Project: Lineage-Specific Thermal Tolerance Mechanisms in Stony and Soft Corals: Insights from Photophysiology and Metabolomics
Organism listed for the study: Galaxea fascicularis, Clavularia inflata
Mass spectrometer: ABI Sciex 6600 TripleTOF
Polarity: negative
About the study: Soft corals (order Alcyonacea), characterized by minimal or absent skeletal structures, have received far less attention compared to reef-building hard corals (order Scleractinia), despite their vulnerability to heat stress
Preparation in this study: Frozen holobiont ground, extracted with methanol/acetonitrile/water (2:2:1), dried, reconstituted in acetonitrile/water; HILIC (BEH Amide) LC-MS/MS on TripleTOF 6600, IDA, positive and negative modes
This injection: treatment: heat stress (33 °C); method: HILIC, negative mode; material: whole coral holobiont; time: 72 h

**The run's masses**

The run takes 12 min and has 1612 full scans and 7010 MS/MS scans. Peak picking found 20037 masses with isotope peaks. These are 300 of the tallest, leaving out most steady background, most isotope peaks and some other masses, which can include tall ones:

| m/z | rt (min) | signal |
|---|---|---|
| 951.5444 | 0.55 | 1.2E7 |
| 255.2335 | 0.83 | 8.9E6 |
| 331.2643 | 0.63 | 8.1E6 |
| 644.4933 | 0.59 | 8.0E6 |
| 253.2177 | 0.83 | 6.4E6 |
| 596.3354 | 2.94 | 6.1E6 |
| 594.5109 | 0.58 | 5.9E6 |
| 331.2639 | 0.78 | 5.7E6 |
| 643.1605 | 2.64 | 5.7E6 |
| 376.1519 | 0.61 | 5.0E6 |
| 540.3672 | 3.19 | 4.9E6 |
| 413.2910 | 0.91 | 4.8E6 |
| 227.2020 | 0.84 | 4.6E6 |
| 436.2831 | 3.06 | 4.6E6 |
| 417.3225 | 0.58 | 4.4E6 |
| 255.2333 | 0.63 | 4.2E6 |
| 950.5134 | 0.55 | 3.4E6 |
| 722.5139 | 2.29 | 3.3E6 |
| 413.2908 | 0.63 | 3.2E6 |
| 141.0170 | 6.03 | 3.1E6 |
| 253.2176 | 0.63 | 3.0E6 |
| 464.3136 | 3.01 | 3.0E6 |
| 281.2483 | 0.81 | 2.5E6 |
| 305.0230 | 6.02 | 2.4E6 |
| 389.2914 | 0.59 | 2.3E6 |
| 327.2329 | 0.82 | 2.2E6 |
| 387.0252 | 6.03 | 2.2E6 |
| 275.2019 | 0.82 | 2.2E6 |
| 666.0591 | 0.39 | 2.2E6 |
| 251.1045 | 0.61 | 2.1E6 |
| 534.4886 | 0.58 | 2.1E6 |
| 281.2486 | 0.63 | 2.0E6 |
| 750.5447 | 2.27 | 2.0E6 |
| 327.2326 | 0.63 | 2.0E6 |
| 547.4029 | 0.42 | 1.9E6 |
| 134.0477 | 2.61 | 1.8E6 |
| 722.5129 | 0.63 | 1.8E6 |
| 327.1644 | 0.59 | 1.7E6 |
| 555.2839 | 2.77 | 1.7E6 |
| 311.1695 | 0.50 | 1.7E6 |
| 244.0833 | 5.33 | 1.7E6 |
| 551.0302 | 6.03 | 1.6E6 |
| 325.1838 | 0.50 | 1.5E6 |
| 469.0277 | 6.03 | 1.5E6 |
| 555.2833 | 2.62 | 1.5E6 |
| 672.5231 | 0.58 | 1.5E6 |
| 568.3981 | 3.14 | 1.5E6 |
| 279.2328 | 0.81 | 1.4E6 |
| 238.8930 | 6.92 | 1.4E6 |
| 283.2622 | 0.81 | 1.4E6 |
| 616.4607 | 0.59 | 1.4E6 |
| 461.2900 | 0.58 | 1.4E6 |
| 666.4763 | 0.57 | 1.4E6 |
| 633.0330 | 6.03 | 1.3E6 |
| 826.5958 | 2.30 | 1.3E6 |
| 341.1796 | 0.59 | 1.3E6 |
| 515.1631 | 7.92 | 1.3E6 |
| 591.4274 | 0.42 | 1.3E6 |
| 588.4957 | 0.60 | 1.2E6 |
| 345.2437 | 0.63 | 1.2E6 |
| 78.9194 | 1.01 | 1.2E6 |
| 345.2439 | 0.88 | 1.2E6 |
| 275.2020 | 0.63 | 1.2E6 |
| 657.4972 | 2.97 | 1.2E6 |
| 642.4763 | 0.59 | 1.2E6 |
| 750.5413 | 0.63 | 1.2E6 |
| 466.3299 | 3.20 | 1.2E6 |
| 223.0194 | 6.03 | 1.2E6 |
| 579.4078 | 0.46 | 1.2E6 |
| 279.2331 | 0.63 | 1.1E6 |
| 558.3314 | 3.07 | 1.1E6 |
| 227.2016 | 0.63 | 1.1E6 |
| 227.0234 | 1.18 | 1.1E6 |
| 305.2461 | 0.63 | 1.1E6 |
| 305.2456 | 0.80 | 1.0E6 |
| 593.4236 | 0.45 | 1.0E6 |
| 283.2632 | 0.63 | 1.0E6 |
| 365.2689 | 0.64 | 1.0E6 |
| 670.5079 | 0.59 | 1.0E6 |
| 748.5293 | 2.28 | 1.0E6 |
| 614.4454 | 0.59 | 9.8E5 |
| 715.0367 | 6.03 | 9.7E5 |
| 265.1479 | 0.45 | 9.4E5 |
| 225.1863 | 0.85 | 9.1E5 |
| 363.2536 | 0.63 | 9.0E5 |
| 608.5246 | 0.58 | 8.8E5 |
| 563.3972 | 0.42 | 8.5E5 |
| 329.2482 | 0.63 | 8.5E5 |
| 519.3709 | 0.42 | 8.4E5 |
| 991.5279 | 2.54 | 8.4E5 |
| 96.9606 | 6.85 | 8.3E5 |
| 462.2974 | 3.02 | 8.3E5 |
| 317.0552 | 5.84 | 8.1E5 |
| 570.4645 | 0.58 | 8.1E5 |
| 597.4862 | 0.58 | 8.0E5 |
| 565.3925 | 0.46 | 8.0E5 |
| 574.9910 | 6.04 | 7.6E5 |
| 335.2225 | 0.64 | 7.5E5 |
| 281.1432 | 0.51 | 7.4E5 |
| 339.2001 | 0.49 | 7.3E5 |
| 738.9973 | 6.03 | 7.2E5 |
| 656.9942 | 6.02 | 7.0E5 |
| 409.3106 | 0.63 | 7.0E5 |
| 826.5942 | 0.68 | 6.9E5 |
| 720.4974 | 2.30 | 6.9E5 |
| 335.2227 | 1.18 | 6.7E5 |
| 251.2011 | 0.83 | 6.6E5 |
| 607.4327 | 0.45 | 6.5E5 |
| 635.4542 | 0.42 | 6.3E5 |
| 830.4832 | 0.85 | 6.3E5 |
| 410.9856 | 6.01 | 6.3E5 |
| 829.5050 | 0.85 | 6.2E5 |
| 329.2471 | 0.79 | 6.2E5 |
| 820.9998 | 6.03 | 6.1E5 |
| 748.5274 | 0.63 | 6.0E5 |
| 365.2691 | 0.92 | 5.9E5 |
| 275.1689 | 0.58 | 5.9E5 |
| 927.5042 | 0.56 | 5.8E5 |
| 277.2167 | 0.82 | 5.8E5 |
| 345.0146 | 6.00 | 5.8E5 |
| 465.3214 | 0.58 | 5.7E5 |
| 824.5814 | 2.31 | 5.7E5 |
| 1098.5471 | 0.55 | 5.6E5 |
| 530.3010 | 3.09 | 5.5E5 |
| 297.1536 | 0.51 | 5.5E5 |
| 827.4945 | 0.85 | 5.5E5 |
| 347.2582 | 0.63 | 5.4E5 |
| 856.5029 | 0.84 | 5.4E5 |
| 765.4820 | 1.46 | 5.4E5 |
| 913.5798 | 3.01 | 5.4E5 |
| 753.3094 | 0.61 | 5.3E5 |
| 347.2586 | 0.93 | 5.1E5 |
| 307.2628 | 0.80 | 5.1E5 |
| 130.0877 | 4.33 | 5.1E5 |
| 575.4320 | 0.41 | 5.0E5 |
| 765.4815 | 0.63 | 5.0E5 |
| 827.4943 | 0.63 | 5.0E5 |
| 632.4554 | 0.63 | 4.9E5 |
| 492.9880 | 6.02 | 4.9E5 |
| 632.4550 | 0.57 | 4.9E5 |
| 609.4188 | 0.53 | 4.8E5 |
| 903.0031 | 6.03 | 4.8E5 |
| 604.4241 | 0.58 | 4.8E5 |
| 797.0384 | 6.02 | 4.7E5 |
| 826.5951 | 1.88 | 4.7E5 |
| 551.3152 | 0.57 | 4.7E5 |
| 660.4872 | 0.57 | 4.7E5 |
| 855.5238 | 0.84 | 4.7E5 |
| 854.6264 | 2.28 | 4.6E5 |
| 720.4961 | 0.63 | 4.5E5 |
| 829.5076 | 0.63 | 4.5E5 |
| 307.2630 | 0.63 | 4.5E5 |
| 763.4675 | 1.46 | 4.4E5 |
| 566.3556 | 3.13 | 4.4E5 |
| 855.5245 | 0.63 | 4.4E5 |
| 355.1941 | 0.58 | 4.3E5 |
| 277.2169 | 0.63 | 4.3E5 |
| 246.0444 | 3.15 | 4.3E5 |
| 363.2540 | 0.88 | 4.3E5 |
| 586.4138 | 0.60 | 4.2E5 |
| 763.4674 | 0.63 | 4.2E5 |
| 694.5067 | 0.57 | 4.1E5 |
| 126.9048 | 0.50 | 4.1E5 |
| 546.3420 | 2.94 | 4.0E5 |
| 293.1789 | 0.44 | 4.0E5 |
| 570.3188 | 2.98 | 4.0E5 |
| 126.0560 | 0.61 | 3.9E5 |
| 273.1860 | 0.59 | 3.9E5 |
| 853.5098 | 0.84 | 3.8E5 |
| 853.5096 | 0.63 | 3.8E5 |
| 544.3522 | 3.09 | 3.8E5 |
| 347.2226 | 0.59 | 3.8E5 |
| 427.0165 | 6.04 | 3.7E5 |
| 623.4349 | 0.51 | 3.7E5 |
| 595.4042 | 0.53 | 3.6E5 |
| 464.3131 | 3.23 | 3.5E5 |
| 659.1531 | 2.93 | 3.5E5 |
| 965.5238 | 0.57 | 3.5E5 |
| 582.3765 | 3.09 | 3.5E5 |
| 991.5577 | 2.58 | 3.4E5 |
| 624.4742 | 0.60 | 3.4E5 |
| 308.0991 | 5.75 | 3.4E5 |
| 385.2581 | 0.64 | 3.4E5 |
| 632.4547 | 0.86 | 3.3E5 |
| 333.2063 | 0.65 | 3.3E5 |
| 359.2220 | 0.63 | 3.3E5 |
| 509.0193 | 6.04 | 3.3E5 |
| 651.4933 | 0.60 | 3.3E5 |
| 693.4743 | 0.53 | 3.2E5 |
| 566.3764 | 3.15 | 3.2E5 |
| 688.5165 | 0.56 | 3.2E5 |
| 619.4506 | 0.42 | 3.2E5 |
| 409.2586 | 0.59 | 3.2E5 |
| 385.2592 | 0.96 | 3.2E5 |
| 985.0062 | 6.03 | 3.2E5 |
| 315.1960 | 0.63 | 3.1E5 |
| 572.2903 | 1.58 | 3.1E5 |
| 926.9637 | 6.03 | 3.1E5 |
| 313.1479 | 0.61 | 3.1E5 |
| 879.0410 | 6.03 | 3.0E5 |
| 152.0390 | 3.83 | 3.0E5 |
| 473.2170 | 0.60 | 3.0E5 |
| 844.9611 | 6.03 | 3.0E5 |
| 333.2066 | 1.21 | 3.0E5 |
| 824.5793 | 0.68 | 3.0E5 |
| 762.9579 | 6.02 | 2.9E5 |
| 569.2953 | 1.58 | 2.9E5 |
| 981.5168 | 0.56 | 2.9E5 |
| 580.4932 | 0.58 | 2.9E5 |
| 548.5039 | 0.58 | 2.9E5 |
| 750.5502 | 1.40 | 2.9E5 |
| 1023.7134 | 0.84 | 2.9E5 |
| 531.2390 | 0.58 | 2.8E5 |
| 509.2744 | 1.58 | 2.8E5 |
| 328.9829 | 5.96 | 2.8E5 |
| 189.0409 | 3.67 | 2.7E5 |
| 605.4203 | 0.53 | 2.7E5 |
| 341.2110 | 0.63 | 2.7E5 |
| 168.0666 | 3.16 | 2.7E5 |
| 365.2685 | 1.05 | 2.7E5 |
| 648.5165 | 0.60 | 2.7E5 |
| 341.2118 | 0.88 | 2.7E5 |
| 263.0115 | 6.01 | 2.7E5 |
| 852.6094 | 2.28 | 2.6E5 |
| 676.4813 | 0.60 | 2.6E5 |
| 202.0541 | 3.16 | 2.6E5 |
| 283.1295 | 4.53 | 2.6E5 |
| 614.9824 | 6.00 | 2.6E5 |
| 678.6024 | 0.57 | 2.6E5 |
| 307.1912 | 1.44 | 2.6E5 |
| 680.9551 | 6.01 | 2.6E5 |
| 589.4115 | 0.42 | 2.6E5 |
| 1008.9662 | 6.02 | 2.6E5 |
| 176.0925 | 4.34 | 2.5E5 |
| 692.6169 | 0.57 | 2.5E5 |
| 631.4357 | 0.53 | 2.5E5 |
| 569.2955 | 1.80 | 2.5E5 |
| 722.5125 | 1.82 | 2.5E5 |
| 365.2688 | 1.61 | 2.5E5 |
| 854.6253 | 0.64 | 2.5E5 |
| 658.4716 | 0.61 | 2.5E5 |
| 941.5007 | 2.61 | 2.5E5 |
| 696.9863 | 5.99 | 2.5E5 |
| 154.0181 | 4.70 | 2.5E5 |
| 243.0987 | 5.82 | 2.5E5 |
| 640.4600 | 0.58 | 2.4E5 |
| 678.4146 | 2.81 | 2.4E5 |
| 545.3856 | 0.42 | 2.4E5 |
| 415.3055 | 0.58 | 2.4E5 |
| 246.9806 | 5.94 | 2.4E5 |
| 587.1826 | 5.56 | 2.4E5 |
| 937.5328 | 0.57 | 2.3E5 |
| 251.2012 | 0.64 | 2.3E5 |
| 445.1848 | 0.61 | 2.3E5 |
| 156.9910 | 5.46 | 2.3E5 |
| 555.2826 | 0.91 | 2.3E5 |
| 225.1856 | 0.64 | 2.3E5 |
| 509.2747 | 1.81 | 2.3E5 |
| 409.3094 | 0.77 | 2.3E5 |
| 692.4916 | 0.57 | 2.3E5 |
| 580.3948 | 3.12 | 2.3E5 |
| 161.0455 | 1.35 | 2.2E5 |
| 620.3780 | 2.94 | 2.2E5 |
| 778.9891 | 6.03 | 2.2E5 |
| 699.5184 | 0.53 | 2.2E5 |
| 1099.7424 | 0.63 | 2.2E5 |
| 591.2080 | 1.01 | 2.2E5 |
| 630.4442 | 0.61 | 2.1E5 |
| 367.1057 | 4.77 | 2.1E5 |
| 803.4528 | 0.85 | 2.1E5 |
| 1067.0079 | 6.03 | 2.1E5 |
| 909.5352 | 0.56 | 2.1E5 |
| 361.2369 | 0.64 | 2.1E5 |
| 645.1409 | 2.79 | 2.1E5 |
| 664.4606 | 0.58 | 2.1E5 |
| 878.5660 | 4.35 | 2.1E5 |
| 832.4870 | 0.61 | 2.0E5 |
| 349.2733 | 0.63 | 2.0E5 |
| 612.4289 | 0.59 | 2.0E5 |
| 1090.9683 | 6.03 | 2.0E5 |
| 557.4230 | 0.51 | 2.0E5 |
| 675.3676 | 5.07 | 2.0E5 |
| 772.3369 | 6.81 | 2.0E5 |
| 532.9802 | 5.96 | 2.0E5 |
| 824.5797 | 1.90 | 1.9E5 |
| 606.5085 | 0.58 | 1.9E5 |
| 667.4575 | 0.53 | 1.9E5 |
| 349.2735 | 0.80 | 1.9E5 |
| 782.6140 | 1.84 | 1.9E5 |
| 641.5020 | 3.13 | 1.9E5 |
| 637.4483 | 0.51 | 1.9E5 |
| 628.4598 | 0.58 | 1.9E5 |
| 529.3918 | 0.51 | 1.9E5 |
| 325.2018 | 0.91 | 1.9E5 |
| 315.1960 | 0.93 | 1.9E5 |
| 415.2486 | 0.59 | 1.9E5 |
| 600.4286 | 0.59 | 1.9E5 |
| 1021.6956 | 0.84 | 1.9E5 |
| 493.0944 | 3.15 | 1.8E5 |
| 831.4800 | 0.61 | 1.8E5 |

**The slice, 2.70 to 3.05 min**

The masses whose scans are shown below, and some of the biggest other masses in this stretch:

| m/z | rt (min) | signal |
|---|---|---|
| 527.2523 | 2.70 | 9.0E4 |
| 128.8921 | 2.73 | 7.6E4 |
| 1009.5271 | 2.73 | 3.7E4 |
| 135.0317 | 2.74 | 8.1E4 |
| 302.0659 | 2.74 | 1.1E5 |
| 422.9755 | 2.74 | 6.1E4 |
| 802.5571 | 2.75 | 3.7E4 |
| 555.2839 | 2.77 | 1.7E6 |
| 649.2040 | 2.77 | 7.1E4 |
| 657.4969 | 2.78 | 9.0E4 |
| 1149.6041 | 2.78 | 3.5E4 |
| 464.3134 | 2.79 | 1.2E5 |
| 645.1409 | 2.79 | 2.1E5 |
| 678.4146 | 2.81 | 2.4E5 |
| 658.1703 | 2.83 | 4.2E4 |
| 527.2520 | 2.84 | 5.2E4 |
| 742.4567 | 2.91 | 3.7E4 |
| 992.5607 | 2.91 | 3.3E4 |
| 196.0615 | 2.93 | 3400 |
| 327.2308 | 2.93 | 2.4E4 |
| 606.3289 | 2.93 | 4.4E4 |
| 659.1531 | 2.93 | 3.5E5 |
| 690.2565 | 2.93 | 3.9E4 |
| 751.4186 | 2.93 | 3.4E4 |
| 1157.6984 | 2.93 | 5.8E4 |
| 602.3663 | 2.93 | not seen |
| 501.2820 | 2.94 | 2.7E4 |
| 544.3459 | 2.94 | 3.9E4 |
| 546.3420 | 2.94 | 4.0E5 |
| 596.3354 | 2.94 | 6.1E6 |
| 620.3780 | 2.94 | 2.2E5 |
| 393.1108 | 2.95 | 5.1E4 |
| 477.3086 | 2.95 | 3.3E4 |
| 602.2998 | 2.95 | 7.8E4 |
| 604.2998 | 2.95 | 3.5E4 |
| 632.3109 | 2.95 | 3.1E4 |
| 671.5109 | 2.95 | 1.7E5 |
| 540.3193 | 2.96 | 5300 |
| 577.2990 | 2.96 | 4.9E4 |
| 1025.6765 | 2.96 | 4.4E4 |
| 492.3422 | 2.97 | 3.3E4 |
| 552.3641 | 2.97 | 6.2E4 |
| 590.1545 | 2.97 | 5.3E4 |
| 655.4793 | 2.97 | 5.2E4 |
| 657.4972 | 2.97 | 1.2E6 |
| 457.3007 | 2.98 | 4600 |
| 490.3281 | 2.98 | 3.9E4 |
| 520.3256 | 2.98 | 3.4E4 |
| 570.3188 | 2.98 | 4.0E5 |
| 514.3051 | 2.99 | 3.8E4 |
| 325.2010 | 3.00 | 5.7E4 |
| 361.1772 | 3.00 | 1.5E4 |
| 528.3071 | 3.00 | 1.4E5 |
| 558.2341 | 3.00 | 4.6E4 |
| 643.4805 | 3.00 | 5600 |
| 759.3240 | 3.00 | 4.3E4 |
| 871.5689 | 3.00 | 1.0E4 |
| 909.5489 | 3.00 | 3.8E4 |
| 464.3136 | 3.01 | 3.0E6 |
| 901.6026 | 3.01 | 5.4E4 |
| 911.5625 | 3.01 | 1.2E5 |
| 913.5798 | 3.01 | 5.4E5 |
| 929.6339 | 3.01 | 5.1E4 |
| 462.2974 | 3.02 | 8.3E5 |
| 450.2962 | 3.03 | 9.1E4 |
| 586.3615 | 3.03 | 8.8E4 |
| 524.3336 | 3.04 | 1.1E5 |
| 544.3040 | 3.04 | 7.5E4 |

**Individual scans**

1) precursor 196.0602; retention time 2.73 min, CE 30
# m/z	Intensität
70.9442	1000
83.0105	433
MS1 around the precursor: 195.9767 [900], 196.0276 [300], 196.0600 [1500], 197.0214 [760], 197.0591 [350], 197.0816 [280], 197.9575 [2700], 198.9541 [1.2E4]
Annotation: Ion formula probably C9H10NO4-. A better scan would help confirm this. Much of the strong signal is not assigned to this ion.

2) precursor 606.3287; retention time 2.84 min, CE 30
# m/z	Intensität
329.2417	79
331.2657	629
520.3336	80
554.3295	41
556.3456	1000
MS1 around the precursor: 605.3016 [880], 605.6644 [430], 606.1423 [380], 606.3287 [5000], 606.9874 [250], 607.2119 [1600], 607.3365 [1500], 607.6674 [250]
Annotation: Candidate ion formulas, none certain: C29H52NO10S- 0.28.

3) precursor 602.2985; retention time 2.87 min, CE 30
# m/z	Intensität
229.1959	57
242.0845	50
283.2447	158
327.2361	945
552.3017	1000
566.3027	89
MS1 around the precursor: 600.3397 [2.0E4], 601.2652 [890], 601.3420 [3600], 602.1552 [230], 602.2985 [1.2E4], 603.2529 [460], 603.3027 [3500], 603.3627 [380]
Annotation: Ion formula probably C30H50ClNO7P-.

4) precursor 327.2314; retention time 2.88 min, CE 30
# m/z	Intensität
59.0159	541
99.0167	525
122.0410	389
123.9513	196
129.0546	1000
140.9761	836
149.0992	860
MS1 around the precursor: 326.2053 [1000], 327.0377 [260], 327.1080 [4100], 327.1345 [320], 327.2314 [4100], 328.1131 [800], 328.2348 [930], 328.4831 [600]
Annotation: Ion formula probably C22H31O2-. Much of the strong signal is not assigned to this ion. The spectrum may be mixed.

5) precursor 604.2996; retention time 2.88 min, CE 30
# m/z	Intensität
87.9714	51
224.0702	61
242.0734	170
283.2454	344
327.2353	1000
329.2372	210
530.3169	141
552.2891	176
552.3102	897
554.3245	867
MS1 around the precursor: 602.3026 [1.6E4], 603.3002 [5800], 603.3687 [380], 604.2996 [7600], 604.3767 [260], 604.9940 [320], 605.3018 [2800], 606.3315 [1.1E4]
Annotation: Ion formula probably C30H50ClNO7P-. The selected precursor is its M+2 isotope peak. (p = 0.50)

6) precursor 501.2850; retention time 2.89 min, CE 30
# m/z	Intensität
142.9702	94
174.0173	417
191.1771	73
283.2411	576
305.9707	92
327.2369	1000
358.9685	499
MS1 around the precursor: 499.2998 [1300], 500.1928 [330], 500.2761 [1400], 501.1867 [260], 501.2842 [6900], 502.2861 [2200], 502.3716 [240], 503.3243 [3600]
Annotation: Ion formula probably C29H41O7-.

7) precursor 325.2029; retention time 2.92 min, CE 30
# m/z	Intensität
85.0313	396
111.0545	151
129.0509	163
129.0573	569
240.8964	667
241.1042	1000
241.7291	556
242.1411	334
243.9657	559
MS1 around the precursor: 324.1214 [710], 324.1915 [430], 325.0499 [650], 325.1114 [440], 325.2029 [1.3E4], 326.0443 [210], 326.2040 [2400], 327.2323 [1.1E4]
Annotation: Ion formula C18H29O5-; adduct and structure open. A better scan would help confirm this. Much of the strong signal is not assigned to this ion.

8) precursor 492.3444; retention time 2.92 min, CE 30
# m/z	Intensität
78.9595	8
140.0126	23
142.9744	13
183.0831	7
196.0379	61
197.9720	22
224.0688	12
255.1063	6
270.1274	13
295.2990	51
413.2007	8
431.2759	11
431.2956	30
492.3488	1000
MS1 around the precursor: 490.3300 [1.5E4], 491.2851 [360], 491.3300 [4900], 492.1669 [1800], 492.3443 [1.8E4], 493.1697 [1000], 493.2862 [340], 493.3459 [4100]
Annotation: A weak lead: LPE O-20:1, C25H52NO6P, [M-H]-. (p = 0.58).
Peak assignments: 78.9595 O3P-; 140.0126 C2H7NO4P-; 142.9744 CH4O6P-; 196.0379 C5H11NO5P-; 224.0688 C7H15NO5P-; 295.2990 C20H39O-; 431.2956 C23H44O5P- (loss of C2H7NO); 492.3488 C25H51NO6P- precursor

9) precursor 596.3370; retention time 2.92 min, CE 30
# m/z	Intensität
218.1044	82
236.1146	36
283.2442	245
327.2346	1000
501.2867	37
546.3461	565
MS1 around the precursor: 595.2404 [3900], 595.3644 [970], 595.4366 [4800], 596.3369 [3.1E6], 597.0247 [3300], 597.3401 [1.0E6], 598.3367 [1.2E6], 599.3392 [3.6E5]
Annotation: [M+Cl]- of C32H51NO7; a weak lead is LDGCC 22:6, CCC=CCC=CCC=CCC=CCC=CCC=CCCC(=O)OCC(O)COC(OCC[N+](C)(C)C)C(=O)[O-] or something close to it. (p = 0.52).
Peak assignments: 218.1044 C9H16NO5-; 283.2442 C21H31-; 327.2346 C22H31O2-; 546.3461 C31H48NO7- (loss of CH3Cl)

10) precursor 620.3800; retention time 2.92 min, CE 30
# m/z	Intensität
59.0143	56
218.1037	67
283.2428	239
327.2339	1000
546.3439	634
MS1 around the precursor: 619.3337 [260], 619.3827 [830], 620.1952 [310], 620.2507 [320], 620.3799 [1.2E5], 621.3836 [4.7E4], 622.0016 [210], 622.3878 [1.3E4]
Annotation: Elutes with scan 9, and together they fit one molecule, C32H51NO7, as [M+Cl]- there and [M+CH3COO]- here. Without that clue: Candidate ion formulas, none certain: C34H54NO9- 0.61. Top candidate: [M-H]- of C34H55NO9. If C34H54NO9-: fragment formulas: 546.3439 C31H48NO7-, 327.2339 C22H31O2-, 283.2428 C21H31-, 218.1037 C9H16NO5-, 59.0143 C2H3O2-.

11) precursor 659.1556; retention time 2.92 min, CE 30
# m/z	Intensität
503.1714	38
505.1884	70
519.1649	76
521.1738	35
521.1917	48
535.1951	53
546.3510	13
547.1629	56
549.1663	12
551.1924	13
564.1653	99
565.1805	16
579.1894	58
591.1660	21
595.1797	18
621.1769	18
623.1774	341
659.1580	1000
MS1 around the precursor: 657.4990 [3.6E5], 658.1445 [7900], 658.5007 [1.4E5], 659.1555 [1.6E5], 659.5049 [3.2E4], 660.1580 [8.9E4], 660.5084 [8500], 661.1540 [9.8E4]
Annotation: Losses from the precursor: HCl to 623.1774, HPO3 to 579.1894.

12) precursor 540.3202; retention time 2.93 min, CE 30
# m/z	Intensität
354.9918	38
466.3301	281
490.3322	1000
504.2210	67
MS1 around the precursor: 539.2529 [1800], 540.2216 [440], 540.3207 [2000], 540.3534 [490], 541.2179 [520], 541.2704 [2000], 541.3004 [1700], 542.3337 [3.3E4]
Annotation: Ion formula C26H52ClNO6P-; adduct and structure open. Another ion of the same compound would help confirm this.

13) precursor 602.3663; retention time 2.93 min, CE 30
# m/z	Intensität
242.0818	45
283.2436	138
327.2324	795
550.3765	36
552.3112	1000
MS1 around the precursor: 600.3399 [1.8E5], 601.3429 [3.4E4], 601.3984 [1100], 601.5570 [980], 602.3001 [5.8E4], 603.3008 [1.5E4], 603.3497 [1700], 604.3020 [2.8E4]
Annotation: Candidate ion formulas, none certain: C34H52NO8- 0.17.

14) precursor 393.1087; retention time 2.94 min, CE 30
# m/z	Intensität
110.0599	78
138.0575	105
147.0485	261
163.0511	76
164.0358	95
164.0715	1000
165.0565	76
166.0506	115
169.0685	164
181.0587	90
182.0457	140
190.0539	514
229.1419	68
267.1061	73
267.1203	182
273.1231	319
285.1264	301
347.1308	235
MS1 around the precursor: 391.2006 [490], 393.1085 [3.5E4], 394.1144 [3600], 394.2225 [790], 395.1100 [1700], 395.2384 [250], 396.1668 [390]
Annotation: Ion C21H17N2O6-, likely [M-H]- of C21H18N2O6; structure open. (p = 0.75).
Chance of each structure for C21H18N2O6 [M-H]-: O=C(NC(Cc1ccccc1)C(=O)O)C(=Cc1ccco1)NC(=O)c1ccco1: 41%; something else: 59%
Peak assignments: 110.0599 C6H8NO-; 163.0511 C8H7N2O2-; 164.0358 C8H6NO3-; 164.0715 C9H10NO2-; 165.0565 C9H9O3-; 166.0506 C8H8NO3-; 182.0457 C8H8NO4-

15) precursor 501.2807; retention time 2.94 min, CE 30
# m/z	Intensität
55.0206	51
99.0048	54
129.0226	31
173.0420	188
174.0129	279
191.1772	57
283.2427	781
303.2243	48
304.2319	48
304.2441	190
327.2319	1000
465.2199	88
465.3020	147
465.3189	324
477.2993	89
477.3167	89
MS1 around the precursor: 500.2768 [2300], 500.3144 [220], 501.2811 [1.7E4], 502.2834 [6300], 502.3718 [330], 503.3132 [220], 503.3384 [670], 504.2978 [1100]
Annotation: Ion formula probably C29H41O7-. A better scan would help confirm this. (p = 0.71).
Peak assignments: 283.2427 C21H31-; 327.2319 C22H31O2-

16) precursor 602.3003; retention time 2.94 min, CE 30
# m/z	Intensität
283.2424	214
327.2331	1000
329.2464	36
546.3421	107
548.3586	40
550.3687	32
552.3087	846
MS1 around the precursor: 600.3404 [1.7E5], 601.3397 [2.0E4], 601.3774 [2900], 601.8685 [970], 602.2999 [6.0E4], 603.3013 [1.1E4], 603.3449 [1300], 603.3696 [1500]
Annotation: A weak lead: LPC 22:6, C30H50NO7P, [M+Cl]-. (p = 0.67).
Peak assignments: 283.2424 C21H31-; 327.2331 C22H31O2-

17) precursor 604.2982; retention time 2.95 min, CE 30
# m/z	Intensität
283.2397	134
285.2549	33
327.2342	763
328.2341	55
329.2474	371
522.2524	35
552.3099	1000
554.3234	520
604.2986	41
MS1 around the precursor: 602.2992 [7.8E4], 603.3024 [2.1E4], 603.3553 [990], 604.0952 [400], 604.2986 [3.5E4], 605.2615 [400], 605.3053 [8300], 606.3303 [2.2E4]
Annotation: Ion formula probably C30H50ClNO7P-. (p = 0.79) Class: Glycerophospholipids. The selected precursor is its M+2 isotope peak.

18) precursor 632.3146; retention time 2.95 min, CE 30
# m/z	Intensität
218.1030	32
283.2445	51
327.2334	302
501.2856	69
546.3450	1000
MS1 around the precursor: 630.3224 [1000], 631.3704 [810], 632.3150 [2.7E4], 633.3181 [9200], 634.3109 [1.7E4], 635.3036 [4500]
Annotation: Candidate ion formulas, none certain: C31H51ClNO10- 0.11.

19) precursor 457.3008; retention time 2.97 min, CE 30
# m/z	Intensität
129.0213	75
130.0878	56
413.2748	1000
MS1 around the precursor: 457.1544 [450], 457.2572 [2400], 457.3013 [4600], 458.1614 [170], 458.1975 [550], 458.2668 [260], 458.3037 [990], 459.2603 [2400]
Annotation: Ion formula probably C22H41N4O6-. (p = 0.56).
Peak assignments: 130.0878 C6H12NO2-; 413.2748 C20H37N4O5- (loss of C2H4O)

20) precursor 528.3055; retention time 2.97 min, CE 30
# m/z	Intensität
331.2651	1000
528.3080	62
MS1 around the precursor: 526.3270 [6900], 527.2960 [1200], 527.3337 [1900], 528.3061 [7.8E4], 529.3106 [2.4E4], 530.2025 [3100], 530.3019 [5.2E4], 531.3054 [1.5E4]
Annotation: Ion C27H47NO7P-, likely [M-H]- of C27H48NO7P; structure open. (p = 0.99). Class: Glycerophospholipids.
Peak assignments: 331.2651 C22H35O2-; 528.3080 C27H47NO7P- precursor

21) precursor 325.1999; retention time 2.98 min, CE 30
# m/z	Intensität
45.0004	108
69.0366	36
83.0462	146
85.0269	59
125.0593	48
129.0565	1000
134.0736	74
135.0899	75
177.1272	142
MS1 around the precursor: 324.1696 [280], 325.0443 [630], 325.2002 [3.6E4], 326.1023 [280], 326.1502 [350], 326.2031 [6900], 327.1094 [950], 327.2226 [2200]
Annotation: Ion formula C18H29O5-; adduct and structure open. A better scan would help confirm this. (p = 0.97).
Peak assignments: 129.0565 C6H9O3-; 177.1272 C12H17O-

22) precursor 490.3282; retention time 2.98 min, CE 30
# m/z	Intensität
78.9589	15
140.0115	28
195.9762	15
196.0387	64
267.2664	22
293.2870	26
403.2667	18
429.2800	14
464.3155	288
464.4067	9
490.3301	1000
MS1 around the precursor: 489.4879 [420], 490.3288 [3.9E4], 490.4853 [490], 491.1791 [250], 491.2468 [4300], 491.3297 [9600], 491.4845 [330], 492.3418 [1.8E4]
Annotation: A weak lead: LPE O-20:2, C25H50NO6P, [M-H]-. A better scan would help confirm this. (p = 0.61).
Peak assignments: 78.9589 O3P-; 140.0115 C2H7NO4P-; 196.0387 C5H11NO5P-; 293.2870 C20H37O-; 429.2800 C23H42O5P- (loss of C2H7NO); 464.3155 C23H47NO6P- (loss of C2H2); 490.3301 C25H49NO6P- precursor

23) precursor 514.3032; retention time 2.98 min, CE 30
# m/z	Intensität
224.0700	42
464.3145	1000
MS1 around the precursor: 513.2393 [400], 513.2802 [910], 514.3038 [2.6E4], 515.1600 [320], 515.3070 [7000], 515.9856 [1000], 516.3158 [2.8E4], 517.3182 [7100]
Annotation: Ion C24H50ClNO6P-, likely [M+Cl]- of C24H50NO6P; structure open. (p = 0.71)

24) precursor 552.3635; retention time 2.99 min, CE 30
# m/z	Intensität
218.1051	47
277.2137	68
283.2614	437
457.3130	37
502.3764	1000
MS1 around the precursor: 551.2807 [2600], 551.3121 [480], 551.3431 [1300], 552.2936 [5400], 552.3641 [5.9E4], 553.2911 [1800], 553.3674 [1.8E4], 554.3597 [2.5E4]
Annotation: Comes out with scan 8, and together they fit one molecule, C25H52NO6P, as [M-H]- there and [M+CH3COO]- here. Going by this scan only: [M+Cl]- of C28H55NO7; a weak lead is LDGCC 18:0, CCCCCCCCCCCCCCCCCC(=O)OCC(O)COC(OCC[N+](C)(C)C)C(=O)[O-] or something close to it. (p = 0.57).
Peak assignments: 502.3764 C27H52NO7- (loss of CH3Cl)

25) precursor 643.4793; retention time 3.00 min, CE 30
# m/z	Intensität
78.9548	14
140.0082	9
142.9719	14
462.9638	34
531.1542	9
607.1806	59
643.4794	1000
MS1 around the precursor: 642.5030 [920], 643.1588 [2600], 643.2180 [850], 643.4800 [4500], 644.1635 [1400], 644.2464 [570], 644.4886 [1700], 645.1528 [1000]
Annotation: Ion formula probably C35H68N2O6P-.

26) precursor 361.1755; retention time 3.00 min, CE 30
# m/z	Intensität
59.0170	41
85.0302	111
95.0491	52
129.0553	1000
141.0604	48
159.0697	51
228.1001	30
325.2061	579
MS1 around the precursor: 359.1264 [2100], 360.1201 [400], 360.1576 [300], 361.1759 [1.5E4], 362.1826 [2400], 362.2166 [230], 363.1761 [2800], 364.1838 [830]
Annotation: Ion formula probably C19H25N2O5-. (p = 0.73).
Peak assignments: 85.0302 C4H5O2-; 95.0491 C6H7O-; 129.0553 C6H9O3-

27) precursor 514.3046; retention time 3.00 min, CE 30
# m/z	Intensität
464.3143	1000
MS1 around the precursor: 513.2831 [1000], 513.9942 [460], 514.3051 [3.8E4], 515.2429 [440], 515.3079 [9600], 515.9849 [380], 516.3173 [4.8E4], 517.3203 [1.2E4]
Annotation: Ion C24H50ClNO6P-, likely [M+Cl]- of C24H50NO6P; structure open. (p = 0.71)

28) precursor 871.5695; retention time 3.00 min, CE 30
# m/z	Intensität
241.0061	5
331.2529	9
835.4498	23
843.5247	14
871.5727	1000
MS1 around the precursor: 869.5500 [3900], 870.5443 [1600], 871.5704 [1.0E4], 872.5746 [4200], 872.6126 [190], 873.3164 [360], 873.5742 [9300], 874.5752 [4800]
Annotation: Ion formula probably C47H84O12P-.

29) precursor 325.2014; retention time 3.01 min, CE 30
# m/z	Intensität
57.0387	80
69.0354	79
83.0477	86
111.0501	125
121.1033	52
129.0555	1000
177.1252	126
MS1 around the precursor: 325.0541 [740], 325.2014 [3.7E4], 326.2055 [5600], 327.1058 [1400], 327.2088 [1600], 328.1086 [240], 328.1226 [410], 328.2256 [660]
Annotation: Ion formula probably C18H29O5-. (p = 0.59).
Peak assignments: 69.0354 C4H5O-; 121.1033 C9H13-; 129.0555 C6H9O3-

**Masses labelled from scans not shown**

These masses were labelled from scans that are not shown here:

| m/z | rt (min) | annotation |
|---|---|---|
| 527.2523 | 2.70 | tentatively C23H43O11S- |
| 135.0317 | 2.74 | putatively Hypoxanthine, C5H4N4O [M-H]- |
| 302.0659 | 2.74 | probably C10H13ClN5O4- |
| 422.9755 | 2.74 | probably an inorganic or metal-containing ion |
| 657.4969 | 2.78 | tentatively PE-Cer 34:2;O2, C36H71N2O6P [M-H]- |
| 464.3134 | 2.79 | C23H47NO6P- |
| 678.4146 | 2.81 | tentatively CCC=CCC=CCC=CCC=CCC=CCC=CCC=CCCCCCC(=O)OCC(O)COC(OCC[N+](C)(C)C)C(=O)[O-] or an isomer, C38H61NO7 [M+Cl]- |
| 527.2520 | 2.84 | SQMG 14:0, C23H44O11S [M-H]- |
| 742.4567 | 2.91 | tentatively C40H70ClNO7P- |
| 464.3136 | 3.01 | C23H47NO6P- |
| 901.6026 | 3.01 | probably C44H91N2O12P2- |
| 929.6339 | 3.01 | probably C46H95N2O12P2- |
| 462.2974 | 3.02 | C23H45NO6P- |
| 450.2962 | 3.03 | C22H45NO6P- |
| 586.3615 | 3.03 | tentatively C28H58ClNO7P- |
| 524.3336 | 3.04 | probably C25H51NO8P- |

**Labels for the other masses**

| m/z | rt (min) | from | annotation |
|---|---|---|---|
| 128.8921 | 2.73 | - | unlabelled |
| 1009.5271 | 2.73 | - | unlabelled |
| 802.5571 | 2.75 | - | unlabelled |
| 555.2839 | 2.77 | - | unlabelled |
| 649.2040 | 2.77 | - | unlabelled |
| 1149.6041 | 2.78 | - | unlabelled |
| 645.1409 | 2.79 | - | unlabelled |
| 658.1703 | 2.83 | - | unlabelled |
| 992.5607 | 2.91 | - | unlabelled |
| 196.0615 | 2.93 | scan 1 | tentatively C9H10NO4- (the spectrum may be mixed) |
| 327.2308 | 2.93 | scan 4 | tentatively C22H31O2- (the spectrum may be mixed) |
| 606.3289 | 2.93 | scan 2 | unlabelled |
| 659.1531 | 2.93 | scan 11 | unlabelled |
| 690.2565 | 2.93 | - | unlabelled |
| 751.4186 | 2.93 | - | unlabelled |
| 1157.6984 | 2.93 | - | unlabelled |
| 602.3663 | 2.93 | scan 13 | unlabelled |
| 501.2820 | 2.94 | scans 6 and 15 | tentatively C29H41O7- |
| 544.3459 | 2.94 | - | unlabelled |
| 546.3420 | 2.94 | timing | probably an in-source fragment of the molecule that gives 596.3354 (tentatively LDGCC 22:6 or an isomer) |
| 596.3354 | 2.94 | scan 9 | tentatively LDGCC 22:6 or an isomer, C32H51NO7 [M+Cl]- |
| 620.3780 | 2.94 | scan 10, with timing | probably [M+CH3COO]- of the molecule that gives 596.3354 (tentatively LDGCC 22:6 or an isomer) |
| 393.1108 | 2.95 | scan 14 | probably C21H18N2O6 [M-H]- |
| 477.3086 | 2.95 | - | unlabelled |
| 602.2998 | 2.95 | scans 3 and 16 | tentatively LPC 22:6, C30H50NO7P [M+Cl]- |
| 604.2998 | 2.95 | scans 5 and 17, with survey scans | probably an isotope peak of 602.2998 |
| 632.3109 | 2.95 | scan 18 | unlabelled |
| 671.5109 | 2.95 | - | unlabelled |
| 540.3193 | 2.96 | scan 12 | probably C26H52ClNO6P- |
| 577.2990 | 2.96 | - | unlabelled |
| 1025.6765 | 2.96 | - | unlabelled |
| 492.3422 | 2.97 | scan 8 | tentatively LPE O-20:1, C25H52NO6P [M-H]- |
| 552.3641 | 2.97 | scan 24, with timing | tentatively LDGCC 18:0 or an isomer, C28H55NO7 [M+Cl]-, though it may just be [M+CH3COO]- of the molecule that gives 492.3422 (tentatively LPE O-20:1) |
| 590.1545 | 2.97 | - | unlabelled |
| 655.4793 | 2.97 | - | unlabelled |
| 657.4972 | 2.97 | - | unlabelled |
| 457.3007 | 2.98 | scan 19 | tentatively C22H41N4O6- |
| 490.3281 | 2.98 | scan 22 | tentatively LPE O-20:2, C25H50NO6P [M-H]- |
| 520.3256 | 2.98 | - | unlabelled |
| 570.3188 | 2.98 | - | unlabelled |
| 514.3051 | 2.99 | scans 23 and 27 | probably C24H50NO6P [M+Cl]- |
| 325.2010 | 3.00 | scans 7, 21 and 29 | probably C18H29O5- (the spectrum may be mixed) |
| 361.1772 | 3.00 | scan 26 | tentatively C19H25N2O5- |
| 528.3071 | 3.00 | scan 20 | probably C27H48NO7P [M-H]- |
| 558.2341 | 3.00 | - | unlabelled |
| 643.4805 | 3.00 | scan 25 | tentatively C35H68N2O6P- |
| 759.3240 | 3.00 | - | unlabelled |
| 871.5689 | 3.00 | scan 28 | tentatively C47H84O12P- |
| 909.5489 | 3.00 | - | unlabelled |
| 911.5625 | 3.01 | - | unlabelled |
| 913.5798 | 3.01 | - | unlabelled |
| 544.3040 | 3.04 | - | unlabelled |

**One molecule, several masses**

- At 2.94 min, 3 masses probably come from one molecule, tentatively LDGCC 22:6 or an isomer (C32H51NO7): 596.3354 [M+Cl]-, 620.3780 [M+CH3COO]- and 546.3420 fragment.